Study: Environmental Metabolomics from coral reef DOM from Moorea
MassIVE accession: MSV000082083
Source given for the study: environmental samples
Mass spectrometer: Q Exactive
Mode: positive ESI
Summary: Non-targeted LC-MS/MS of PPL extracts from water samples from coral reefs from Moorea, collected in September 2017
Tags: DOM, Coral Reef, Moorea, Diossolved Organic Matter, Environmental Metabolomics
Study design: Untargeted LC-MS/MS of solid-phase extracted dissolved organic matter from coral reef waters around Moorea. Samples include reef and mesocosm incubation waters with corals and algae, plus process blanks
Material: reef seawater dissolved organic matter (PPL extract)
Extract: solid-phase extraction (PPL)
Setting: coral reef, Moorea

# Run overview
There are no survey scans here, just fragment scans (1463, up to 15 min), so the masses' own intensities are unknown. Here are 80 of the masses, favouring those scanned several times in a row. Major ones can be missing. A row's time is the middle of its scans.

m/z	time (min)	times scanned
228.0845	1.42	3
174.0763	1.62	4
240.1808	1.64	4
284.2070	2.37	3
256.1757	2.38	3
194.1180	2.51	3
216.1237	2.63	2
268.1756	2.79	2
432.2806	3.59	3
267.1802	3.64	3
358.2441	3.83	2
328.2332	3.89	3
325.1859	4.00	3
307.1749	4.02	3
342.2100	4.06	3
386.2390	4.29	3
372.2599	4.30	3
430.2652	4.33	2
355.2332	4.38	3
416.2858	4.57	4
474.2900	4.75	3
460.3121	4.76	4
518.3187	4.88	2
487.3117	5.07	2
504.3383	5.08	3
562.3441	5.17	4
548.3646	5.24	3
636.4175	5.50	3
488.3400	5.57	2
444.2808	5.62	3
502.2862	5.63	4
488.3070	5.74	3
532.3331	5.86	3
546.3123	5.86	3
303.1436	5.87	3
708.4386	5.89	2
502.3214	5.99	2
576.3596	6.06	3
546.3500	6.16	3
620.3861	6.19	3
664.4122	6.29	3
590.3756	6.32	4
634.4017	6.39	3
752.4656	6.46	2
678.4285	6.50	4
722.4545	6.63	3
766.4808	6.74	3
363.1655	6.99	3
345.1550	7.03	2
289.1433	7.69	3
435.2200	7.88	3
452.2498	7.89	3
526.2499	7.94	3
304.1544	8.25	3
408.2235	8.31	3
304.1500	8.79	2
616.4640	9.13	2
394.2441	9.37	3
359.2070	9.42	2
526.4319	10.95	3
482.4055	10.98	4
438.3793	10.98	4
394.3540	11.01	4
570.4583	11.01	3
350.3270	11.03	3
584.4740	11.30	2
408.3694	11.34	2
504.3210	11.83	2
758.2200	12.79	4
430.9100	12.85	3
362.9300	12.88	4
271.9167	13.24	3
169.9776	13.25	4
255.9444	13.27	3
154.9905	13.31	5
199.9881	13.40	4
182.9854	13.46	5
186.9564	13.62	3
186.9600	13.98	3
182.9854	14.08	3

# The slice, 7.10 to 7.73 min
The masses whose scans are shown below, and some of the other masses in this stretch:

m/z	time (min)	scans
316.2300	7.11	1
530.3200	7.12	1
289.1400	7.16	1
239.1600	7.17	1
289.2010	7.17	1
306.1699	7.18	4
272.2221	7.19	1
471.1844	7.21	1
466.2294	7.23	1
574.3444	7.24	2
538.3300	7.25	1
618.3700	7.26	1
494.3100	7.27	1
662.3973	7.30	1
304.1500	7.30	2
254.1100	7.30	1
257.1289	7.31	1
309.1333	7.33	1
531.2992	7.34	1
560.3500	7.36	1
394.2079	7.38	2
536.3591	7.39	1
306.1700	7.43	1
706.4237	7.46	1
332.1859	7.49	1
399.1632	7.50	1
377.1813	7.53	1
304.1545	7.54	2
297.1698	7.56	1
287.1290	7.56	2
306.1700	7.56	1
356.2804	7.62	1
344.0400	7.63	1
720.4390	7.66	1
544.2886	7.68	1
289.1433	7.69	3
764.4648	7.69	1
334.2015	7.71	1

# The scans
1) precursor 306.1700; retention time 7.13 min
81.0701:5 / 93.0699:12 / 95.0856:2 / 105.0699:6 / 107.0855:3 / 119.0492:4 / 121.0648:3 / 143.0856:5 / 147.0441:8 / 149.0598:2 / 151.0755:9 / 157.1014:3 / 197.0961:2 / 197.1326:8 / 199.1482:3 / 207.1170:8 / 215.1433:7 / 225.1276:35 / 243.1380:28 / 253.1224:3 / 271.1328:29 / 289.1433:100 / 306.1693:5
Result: Likely formula C17H20O4 ([M+NH4]+, ion C17H24NO4+).
Fragment ions:
  m/z 81.0701 C6H9+
  m/z 93.0699 C7H9+
  m/z 105.0699 C8H9+
  m/z 143.0856 C11H11+ (C6H13NO4 lost)
  m/z 147.0441 C9H7O2+ (C8H17NO2 lost)
  m/z 151.0755 C9H11O2+ (C8H13NO2 lost)
  m/z 197.1326 C15H17+ (C2H7NO4 lost)
  m/z 207.1170 C16H15+
  m/z 215.1433 C15H19O+ (C2H5NO3 lost)
  m/z 225.1276 C16H17O+
  m/z 243.1380 C16H19O2+ (CH5NO2 lost)
  m/z 271.1328 C17H19O3+ (H2O + NH3 lost)
  m/z 289.1433 C17H21O4+ (NH3 lost)
  m/z 306.1693 precursor

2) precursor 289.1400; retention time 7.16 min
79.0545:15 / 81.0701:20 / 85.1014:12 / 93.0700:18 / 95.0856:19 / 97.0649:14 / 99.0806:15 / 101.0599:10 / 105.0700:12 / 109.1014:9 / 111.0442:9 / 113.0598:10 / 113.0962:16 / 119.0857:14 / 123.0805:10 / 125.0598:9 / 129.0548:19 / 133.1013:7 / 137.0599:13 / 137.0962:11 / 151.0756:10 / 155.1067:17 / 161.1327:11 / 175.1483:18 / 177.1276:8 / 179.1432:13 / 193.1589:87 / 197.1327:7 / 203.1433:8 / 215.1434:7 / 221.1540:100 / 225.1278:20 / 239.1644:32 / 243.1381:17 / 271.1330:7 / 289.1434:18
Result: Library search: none. No formula scored well. Small ions: 161.1327 C12H17+, 155.1067 C9H15O2+, 151.0756 C9H11O2+, 137.0962 C9H13O+, 137.0599 C8H9O2+, 129.0548 C6H9O3+, 125.0598 C7H9O2+, 123.0805 C8H11O+, 119.0857 C9H11+, 113.0962 C7H13O+, 113.0598 C6H9O2+, 111.0442 C6H7O2+, 109.1014 C8H13+, 105.0700 C8H9+, 101.0599 C5H9O2+, 99.0806 C6H11O+, 97.0649 C6H9O+, 95.0856 C7H11+, 93.0700 C7H9+, 85.1014 C6H13+, 81.0701 C6H9+, 79.0545 C6H7+.

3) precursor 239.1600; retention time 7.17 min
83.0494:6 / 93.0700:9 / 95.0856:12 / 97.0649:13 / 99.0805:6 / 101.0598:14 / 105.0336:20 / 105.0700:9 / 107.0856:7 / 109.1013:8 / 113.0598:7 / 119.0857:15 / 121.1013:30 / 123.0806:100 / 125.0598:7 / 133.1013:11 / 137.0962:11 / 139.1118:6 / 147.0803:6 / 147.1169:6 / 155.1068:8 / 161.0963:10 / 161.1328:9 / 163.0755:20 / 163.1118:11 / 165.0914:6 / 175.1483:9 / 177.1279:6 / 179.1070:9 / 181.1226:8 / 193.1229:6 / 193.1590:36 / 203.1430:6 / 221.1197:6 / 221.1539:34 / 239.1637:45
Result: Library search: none. No formula scored well. Small ions: 101.0598 C5H9O2+, 99.0805 C6H11O+.

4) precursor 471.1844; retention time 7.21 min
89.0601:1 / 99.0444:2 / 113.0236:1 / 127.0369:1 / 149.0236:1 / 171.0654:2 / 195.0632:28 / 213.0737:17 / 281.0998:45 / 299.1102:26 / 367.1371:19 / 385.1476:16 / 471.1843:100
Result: [M+Na]+ of C20H32O11, probably CC(O)CC(=O)OC(C)CC(=O)OC(C)CC(=O)OC(C)CC(=O)OC(C)CC(=O)O. Class: Carboxylic acids and derivatives.
Chance of each structure for C20H32O11 [M+Na]+:
  CC(O)CC(=O)OC(C)CC(=O)OC(C)CC(=O)OC(C)CC(=O)OC(C)CC(=O)O (0.78)
  other (0.22)
Fragment ions:
  m/z 171.0654 C8H11O4+
  m/z 195.0632 C8H12NaO4+
  m/z 213.0737 C8H14NaO5+
  m/z 281.0998 C12H18NaO6+ (C8H14O5 lost)
  m/z 299.1102 C12H20NaO7+ (C8H12O4 lost)
  m/z 367.1371 C16H24NaO8+ (C4H8O3 lost)
  m/z 385.1476 C16H26NaO9+ (C4H6O2 lost)
  m/z 471.1843 precursor

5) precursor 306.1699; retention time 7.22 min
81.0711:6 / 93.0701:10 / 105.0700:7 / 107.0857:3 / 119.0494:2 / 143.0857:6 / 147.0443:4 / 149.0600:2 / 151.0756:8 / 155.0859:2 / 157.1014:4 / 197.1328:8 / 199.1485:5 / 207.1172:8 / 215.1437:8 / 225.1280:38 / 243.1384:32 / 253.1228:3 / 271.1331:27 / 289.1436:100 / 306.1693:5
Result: Likely formula C17H20O4 ([M+NH4]+, ion C17H24NO4+).
Fragment ions:
  m/z 93.0701 C7H9+
  m/z 105.0700 C8H9+
  m/z 143.0857 C11H11+ (C6H13NO4 lost)
  m/z 151.0756 C9H11O2+ (C8H13NO2 lost)
  m/z 197.1328 C15H17+ (C2H7NO4 lost)
  m/z 199.1485 C15H19+ (C2H5NO4 lost)
  m/z 207.1172 C16H15+
  m/z 215.1437 C15H19O+ (C2H5NO3 lost)
  m/z 225.1280 C16H17O+
  m/z 243.1384 C16H19O2+ (CH5NO2 lost)
  m/z 271.1331 C17H19O3+ (H2O + NH3 lost)
  m/z 289.1436 C17H21O4+ (NH3 lost)
  m/z 306.1693 precursor

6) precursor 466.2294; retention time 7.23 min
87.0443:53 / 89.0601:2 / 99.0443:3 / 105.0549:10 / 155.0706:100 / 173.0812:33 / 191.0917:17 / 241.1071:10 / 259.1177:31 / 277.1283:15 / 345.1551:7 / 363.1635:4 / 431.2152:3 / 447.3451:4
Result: Appears at about the same time as scan 4, and together they fit one molecule, C20H32O11, as [M+Na]+ there and [M+NH4]+ here. [M+NH4]+ of C20H32O11, probably CC(O)CC(=O)OC(C)CC(=O)OC(C)CC(=O)OC(C)CC(=O)OC(C)CC(=O)O. Class: Carboxylic acids and derivatives.
Chance of each structure for C20H32O11 [M+NH4]+:
  CC(O)CC(=O)OC(C)CC(=O)OC(C)CC(=O)OC(C)CC(=O)OC(C)CC(=O)O (0.73)
  other (0.27)
Fragment ions:
  m/z 87.0443 C4H7O2+
  m/z 105.0549 C4H9O3+
  m/z 155.0706 C8H11O3+
  m/z 173.0812 C8H13O4+
  m/z 191.0917 C8H15O5+
  m/z 241.1071 C12H17O5+
  m/z 259.1177 C12H19O6+
  m/z 277.1283 C12H21O7+ (C8H15NO4 lost)
  m/z 345.1551 C16H25O8+ (C4H11NO3 lost)

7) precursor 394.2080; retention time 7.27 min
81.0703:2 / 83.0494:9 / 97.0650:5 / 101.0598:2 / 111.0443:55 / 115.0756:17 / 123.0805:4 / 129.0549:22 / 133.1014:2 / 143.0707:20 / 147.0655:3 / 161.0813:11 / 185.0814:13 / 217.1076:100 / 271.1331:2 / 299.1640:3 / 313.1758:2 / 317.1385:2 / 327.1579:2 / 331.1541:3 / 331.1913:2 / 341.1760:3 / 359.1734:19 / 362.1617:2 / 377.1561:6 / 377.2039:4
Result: Likely formula C17H28O9 ([M+NH4]+, ion C17H32NO9+).
Fragment ions:
  m/z 83.0494 C5H7O+
  m/z 97.0650 C6H9O+
  m/z 111.0443 C6H7O2+
  m/z 115.0756 C6H11O2+
  m/z 129.0549 C6H9O3+
  m/z 143.0707 C7H11O3+
  m/z 161.0813 C7H13O4+
  m/z 185.0814 C9H13O4+
  m/z 217.1076 C10H17O5+ (C7H15NO4 lost)

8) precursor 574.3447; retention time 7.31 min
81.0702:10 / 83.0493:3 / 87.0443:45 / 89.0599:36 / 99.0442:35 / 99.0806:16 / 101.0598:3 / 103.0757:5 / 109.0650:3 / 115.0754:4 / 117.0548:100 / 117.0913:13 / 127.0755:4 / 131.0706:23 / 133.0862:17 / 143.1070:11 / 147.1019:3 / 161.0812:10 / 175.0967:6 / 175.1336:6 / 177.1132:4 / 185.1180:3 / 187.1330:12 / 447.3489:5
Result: Likely formula C25H48O13 ([M+NH4]+, ion C25H52NO13+).
Chance of each structure for C25H48O13 [M+NH4]+:
  C=COCCOCCOCCOCCOCCOCCOCCOCCOCCOCCOCCC(=O)O (0.14)
  other (0.86)
Fragment ions:
  m/z 81.0702 C6H9+
  m/z 87.0443 C4H7O2+
  m/z 89.0599 C4H9O2+
  m/z 99.0442 C5H7O2+
  m/z 99.0806 C6H11O+
  m/z 103.0757 C5H11O2+
  m/z 117.0548 C5H9O3+
  m/z 117.0913 C6H13O2+
  m/z 131.0706 C6H11O3+
  m/z 143.1070 C8H15O2+
  m/z 161.0812 C7H13O4+
  m/z 175.0967 C8H15O4+
  m/z 175.1336 C9H19O3+
  m/z 187.1330 C10H19O3+

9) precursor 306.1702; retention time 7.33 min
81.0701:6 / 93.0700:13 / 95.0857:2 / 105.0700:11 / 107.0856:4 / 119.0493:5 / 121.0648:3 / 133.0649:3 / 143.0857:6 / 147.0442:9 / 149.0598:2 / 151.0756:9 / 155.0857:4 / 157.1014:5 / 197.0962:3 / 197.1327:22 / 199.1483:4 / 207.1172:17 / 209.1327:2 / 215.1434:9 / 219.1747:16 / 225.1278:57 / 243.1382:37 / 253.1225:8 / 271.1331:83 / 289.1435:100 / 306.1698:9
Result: Likely formula C17H20O4 ([M+NH4]+, ion C17H24NO4+).
Fragment ions:
  m/z 81.0701 C6H9+
  m/z 93.0700 C7H9+
  m/z 105.0700 C8H9+
  m/z 119.0493 C8H7O+ (C9H17NO3 lost)
  m/z 143.0857 C11H11+ (C6H13NO4 lost)
  m/z 147.0442 C9H7O2+ (C8H17NO2 lost)
  m/z 151.0756 C9H11O2+ (C8H13NO2 lost)
  m/z 157.1014 C12H13+ (C5H11NO4 lost)
  m/z 197.1327 C15H17+ (C2H7NO4 lost)
  m/z 199.1483 C15H19+ (C2H5NO4 lost)
  m/z 207.1172 C16H15+
  m/z 215.1434 C15H19O+ (C2H5NO3 lost)
  m/z 219.1747 C15H23O+ (C2HNO3 lost)
  m/z 225.1278 C16H17O+
  m/z 243.1382 C16H19O2+ (CH5NO2 lost)
  m/z 253.1225 C17H17O2+ (2 H2O + NH3 lost)
  m/z 271.1331 C17H19O3+ (H2O + NH3 lost)
  m/z 289.1435 C17H21O4+ (NH3 lost)
  m/z 306.1698 precursor

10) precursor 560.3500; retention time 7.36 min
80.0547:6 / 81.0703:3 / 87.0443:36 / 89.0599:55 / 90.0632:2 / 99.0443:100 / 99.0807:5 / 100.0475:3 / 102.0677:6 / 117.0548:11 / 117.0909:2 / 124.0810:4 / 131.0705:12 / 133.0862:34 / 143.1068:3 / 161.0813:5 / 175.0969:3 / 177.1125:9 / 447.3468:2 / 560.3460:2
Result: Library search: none. No formula scored well. Small ions: 131.0705 C6H11O3+, 117.0548 C5H9O3+, 99.0443 C5H7O2+, 89.0599 C4H9O2+, 87.0443 C4H7O2+.

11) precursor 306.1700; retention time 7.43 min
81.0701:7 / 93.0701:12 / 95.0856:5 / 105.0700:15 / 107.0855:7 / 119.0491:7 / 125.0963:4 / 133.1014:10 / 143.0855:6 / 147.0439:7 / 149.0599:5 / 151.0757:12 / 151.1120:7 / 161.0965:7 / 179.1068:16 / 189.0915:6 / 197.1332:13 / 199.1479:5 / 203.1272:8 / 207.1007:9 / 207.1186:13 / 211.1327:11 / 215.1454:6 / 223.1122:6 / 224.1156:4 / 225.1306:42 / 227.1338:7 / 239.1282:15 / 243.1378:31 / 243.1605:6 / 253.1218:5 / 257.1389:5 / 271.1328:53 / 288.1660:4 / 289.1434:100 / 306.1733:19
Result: Likely formula C17H20O4 ([M+NH4]+, ion C17H24NO4+).
Fragment ions:
  m/z 81.0701 C6H9+
  m/z 93.0701 C7H9+
  m/z 95.0856 C7H11+
  m/z 105.0700 C8H9+
  m/z 107.0855 C8H11+ (C9H13NO4 lost)
  m/z 119.0491 C8H7O+ (C9H17NO3 lost)
  m/z 125.0963 C8H13O+ (C9H11NO3 lost)
  m/z 143.0855 C11H11+ (C6H13NO4 lost)
  m/z 147.0439 C9H7O2+ (C8H17NO2 lost)
  m/z 149.0599 C9H9O2+ (C8H15NO2 lost)
  m/z 151.0757 C9H11O2+ (C8H13NO2 lost)
  m/z 151.1120 C10H15O+ (C7H9NO3 lost)
  m/z 161.0965 C11H13O+ (C6H11NO3 lost)
  m/z 179.1068 C11H15O2+ (C6H9NO2 lost)
  m/z 189.0915 C12H13O2+ (C5H11NO2 lost)
  m/z 197.1332 C15H17+ (C2H7NO4 lost)
  m/z 199.1479 C15H19+ (C2H5NO4 lost)
  m/z 203.1272 C10H19O4+ (C7H5N lost)
  m/z 211.1327 C12H19O3+ (C5H5NO lost)
  m/z 223.1122 C16H15O+
  m/z 239.1282 C13H19O4+ (C4H5N lost)
  m/z 243.1378 C16H19O2+ (CH5NO2 lost)
  m/z 253.1218 C17H17O2+ (2 H2O + NH3 lost)
  m/z 271.1328 C17H19O3+ (H2O + NH3 lost)
  m/z 289.1434 C17H21O4+ (NH3 lost)
  m/z 306.1733 precursor

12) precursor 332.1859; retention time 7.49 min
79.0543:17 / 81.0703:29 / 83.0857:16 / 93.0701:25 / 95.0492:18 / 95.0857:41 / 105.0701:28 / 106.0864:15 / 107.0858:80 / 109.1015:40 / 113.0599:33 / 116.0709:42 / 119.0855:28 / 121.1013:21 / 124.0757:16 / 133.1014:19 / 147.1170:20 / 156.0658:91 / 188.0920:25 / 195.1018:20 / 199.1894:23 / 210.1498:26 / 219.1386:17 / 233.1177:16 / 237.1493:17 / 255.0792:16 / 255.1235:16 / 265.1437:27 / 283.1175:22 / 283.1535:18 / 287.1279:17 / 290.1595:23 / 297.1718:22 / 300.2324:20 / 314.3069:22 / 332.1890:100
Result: Composition C19H26NO4+; not identified further.
Fragment ions:
  m/z 79.0543 C6H7+
  m/z 81.0703 C6H9+
  m/z 83.0857 C6H11+
  m/z 93.0701 C7H9+
  m/z 95.0492 C6H7O+
  m/z 95.0857 C7H11+
  m/z 105.0701 C8H9+
  m/z 106.0864 C4H12NO2+
  m/z 107.0858 C8H11+
  m/z 109.1015 C8H13+
  m/z 113.0599 C6H9O2+
  m/z 116.0709 C5H10NO2+
  m/z 119.0855 C9H11+
  m/z 121.1013 C9H13+
  m/z 124.0757 C7H10NO+
  m/z 147.1170 C11H15+ (C8H11NO4 lost)
  m/z 156.0658 C7H10NO3+ (C12H16O lost)
  m/z 188.0920 C8H14NO4+ (C11H12 lost)
  m/z 195.1018 C11H15O3+ (C8H11NO lost)
  m/z 210.1498 C12H20NO2+ (C7H6O2 lost)
  m/z 219.1386 C14H19O2+ (C5H7NO2 lost)
  m/z 233.1177 C14H17O3+ (C5H9NO lost)
  m/z 237.1493 C14H21O3+ (C5H5NO lost)
  m/z 265.1437 C15H21O4+ (C4H5N lost)
  m/z 287.1279 C17H19O4+ (C2H7N lost)
  m/z 297.1718 C19H23NO2+•
  m/z 332.1890 precursor

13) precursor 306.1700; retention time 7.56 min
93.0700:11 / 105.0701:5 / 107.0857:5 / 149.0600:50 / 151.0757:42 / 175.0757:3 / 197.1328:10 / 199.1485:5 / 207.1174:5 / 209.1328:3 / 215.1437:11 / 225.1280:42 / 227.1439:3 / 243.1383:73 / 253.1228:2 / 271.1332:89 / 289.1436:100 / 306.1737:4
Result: Likely formula C17H20O4 ([M+NH4]+, ion C17H24NO4+).
Fragment ions:
  m/z 93.0700 C7H9+
  m/z 105.0701 C8H9+
  m/z 107.0857 C8H11+ (C9H13NO4 lost)
  m/z 149.0600 C9H9O2+ (C8H15NO2 lost)
  m/z 151.0757 C9H11O2+ (C8H13NO2 lost)
  m/z 197.1328 C15H17+ (C2H7NO4 lost)
  m/z 199.1485 C15H19+ (C2H5NO4 lost)
  m/z 207.1174 C16H15+
  m/z 215.1437 C15H19O+ (C2H5NO3 lost)
  m/z 225.1280 C16H17O+
  m/z 243.1383 C16H19O2+ (CH5NO2 lost)
  m/z 271.1332 C17H19O3+ (H2O + NH3 lost)
  m/z 289.1436 C17H21O4+ (NH3 lost)
  m/z 306.1737 precursor

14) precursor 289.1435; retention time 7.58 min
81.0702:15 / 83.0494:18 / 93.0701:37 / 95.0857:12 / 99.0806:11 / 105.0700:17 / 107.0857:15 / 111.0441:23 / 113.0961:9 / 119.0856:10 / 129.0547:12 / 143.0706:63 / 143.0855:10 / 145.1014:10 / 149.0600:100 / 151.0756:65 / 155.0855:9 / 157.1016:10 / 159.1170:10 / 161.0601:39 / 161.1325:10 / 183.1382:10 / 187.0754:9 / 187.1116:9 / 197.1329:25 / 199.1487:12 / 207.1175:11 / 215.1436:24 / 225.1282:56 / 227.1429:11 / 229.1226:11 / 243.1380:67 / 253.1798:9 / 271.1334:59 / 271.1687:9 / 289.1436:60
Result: Composition C17H21O4+; not identified further.
Fragment ions:
  m/z 81.0702 C6H9+
  m/z 83.0494 C5H7O+
  m/z 93.0701 C7H9+ (C10H12O4 lost)
  m/z 95.0857 C7H11+ (C10H10O4 lost)
  m/z 99.0806 C6H11O+ (C11H10O3 lost)
  m/z 105.0700 C8H9+ (C9H12O4 lost)
  m/z 107.0857 C8H11+ (C9H10O4 lost)
  m/z 111.0441 C6H7O2+ (C11H14O2 lost)
  m/z 113.0961 C7H13O+ (C10H8O3 lost)
  m/z 119.0856 C9H11+ (C8H10O4 lost)
  m/z 129.0547 C6H9O3+ (C11H12O lost)
  m/z 143.0706 C7H11O3+ (C10H10O lost)
  m/z 143.0855 C11H11+ (C6H10O4 lost)
  m/z 145.1014 C11H13+ (C6H8O4 lost)
  m/z 149.0600 C9H9O2+ (C8H12O2 lost)
  m/z 151.0756 C9H11O2+ (C8H10O2 lost)
  m/z 155.0855 C12H11+ (C5H10O4 lost)
  m/z 157.1016 C12H13+ (C5H8O4 lost)
  m/z 159.1170 C12H15+ (C5H6O4 lost)
  m/z 161.0601 C10H9O2+ (C7H12O2 lost)
  m/z 161.1325 C12H17+ (C5H4O4 lost)
  m/z 187.0754 C12H11O2+ (C5H10O2 lost)
  m/z 187.1116 C13H15O+ (C4H6O3 lost)
  m/z 197.1329 C15H17+ (C2H4O4 lost)
  m/z 199.1487 C15H19+ (C2H2O4 lost)
  m/z 207.1175 C16H15+
  m/z 215.1436 C15H19O+ (C2H2O3 lost)
  m/z 225.1282 C16H17O+ (CH2O2 + H2O lost)
  m/z 227.1429 C16H19O+ (CH2O3 lost)
  m/z 229.1226 C15H17O2+ (C2H4O2 lost)
  m/z 243.1380 C16H19O2+ (CH2O2 lost)
  m/z 271.1334 C17H19O3+ (H2O lost)
  m/z 289.1436 precursor

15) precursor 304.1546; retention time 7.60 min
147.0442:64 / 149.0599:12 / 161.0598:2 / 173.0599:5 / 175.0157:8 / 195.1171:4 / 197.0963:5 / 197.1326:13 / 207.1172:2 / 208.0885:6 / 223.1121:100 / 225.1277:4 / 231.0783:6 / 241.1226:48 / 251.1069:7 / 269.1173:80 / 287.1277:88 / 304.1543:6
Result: Likely formula C17H18O4 ([M+NH4]+, ion C17H22NO4+).
Fragment ions:
  m/z 147.0442 C9H7O2+ (C8H15NO2 lost)
  m/z 149.0599 C9H9O2+ (C8H13NO2 lost)
  m/z 173.0599 C11H9O2+ (C6H13NO2 lost)
  m/z 195.1171 C15H15+ (C2H7NO4 lost)
  m/z 197.0963 C14H13O+ (C3H9NO3 lost)
  m/z 197.1326 C15H17+ (C2H5NO4 lost)
  m/z 223.1121 C16H15O+
  m/z 225.1277 C16H17O+ (CH5NO3 lost)
  m/z 241.1226 C16H17O2+ (CH5NO2 lost)
  m/z 251.1069 C17H15O2+ (2 H2O + NH3 lost)
  m/z 269.1173 C17H17O3+ (H2O + NH3 lost)
  m/z 287.1277 C17H19O4+ (NH3 lost)
  m/z 304.1543 precursor

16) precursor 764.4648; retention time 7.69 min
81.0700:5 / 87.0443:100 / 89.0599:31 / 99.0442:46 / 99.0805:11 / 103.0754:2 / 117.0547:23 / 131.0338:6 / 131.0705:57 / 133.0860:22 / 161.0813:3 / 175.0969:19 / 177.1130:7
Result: Likely formula C34H66O17 ([M+NH4]+, ion C34H70NO17+).
Chance of each structure for C34H66O17 [M+NH4]+:
  COC(=O)CCOCCOCCOCCOCCOCCOCCOCCOCCOCCOCCOCCOCCOCC(=O)OC(C)(C)C (0.16)
  C=COCCOCCOCCOCCOCCOCCOCCOCCOCCOCCOCCOCCOCCOCCOCCC(=O)OC (in silico) (0.07)
  other (0.77)
Fragment ions:
  m/z 81.0700 C6H9+
  m/z 87.0443 C4H7O2+
  m/z 89.0599 C4H9O2+
  m/z 99.0442 C5H7O2+
  m/z 99.0805 C6H11O+
  m/z 117.0547 C5H9O3+
  m/z 131.0338 C5H7O4+
  m/z 131.0705 C6H11O3+
  m/z 175.0969 C8H15O4+
  m/z 177.1130 C8H17O4+

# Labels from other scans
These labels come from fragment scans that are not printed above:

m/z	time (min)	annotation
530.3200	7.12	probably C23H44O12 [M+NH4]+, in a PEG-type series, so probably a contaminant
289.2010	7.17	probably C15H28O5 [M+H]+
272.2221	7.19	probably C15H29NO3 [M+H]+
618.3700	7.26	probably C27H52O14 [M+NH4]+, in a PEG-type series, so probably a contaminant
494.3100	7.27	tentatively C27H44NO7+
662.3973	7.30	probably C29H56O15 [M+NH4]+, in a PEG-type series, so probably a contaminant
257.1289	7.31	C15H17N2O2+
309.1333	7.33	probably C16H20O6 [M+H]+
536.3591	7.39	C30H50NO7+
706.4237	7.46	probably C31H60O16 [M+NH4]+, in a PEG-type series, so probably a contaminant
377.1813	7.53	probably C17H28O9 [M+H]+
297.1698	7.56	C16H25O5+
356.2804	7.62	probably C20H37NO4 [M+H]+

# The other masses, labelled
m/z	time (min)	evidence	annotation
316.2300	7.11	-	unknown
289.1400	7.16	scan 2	unknown
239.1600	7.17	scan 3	unknown
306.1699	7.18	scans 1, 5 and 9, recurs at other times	probably C17H20O4 [M+NH4]+ (perhaps background, or a peak's tail)
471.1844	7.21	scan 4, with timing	probably [M+Na]+ of the molecule that gives 466.2294 (C20H32O11)
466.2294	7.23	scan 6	likely CC(O)CC(=O)OC(C)CC(=O)OC(C)CC(=O)OC(C)CC(=O)OC(C)CC(=O)O, C20H32O11 [M+NH4]+
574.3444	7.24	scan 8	probably C25H48O13 [M+NH4]+, in a PEG-type series, so probably a contaminant
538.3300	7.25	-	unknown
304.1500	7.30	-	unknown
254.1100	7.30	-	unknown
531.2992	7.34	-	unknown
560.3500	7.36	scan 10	unknown
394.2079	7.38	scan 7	probably C17H28O9 [M+NH4]+
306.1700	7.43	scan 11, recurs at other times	probably C17H20O4 [M+NH4]+ (perhaps background, or a peak's tail)
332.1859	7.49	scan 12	C19H26NO4+
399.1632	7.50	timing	probably [M+Na]+ of the molecule that gives 377.1813 (C17H28O9)
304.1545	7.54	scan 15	probably C17H18O4 [M+NH4]+
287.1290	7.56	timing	probably [M+H]+ of the molecule that gives 304.1545 (C17H18O4)
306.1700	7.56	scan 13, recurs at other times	probably C17H20O4 [M+NH4]+ (perhaps background, or a peak's tail)
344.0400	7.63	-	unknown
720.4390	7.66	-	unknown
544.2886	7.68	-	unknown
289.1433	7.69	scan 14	C17H21O4+
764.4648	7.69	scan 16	probably C34H66O17 [M+NH4]+
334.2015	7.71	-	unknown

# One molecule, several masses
- At 7.23 min, 2 masses probably come from one molecule, likely CC(O)CC(=O)OC(C)CC(=O)OC(C)CC(=O)OC(C)CC(=O)OC(C)CC(=O)O (C20H32O11): 466.2294 [M+NH4]+ and 471.1844 [M+Na]+.
- At 7.53 min, 2 masses probably come from one molecule, C17H28O9: 377.1813 [M+H]+ and 399.1632 [M+Na]+.
- At 7.54 min, 2 masses probably come from one molecule, C17H18O4: 304.1545 [M+NH4]+ and 287.1290 [M+H]+.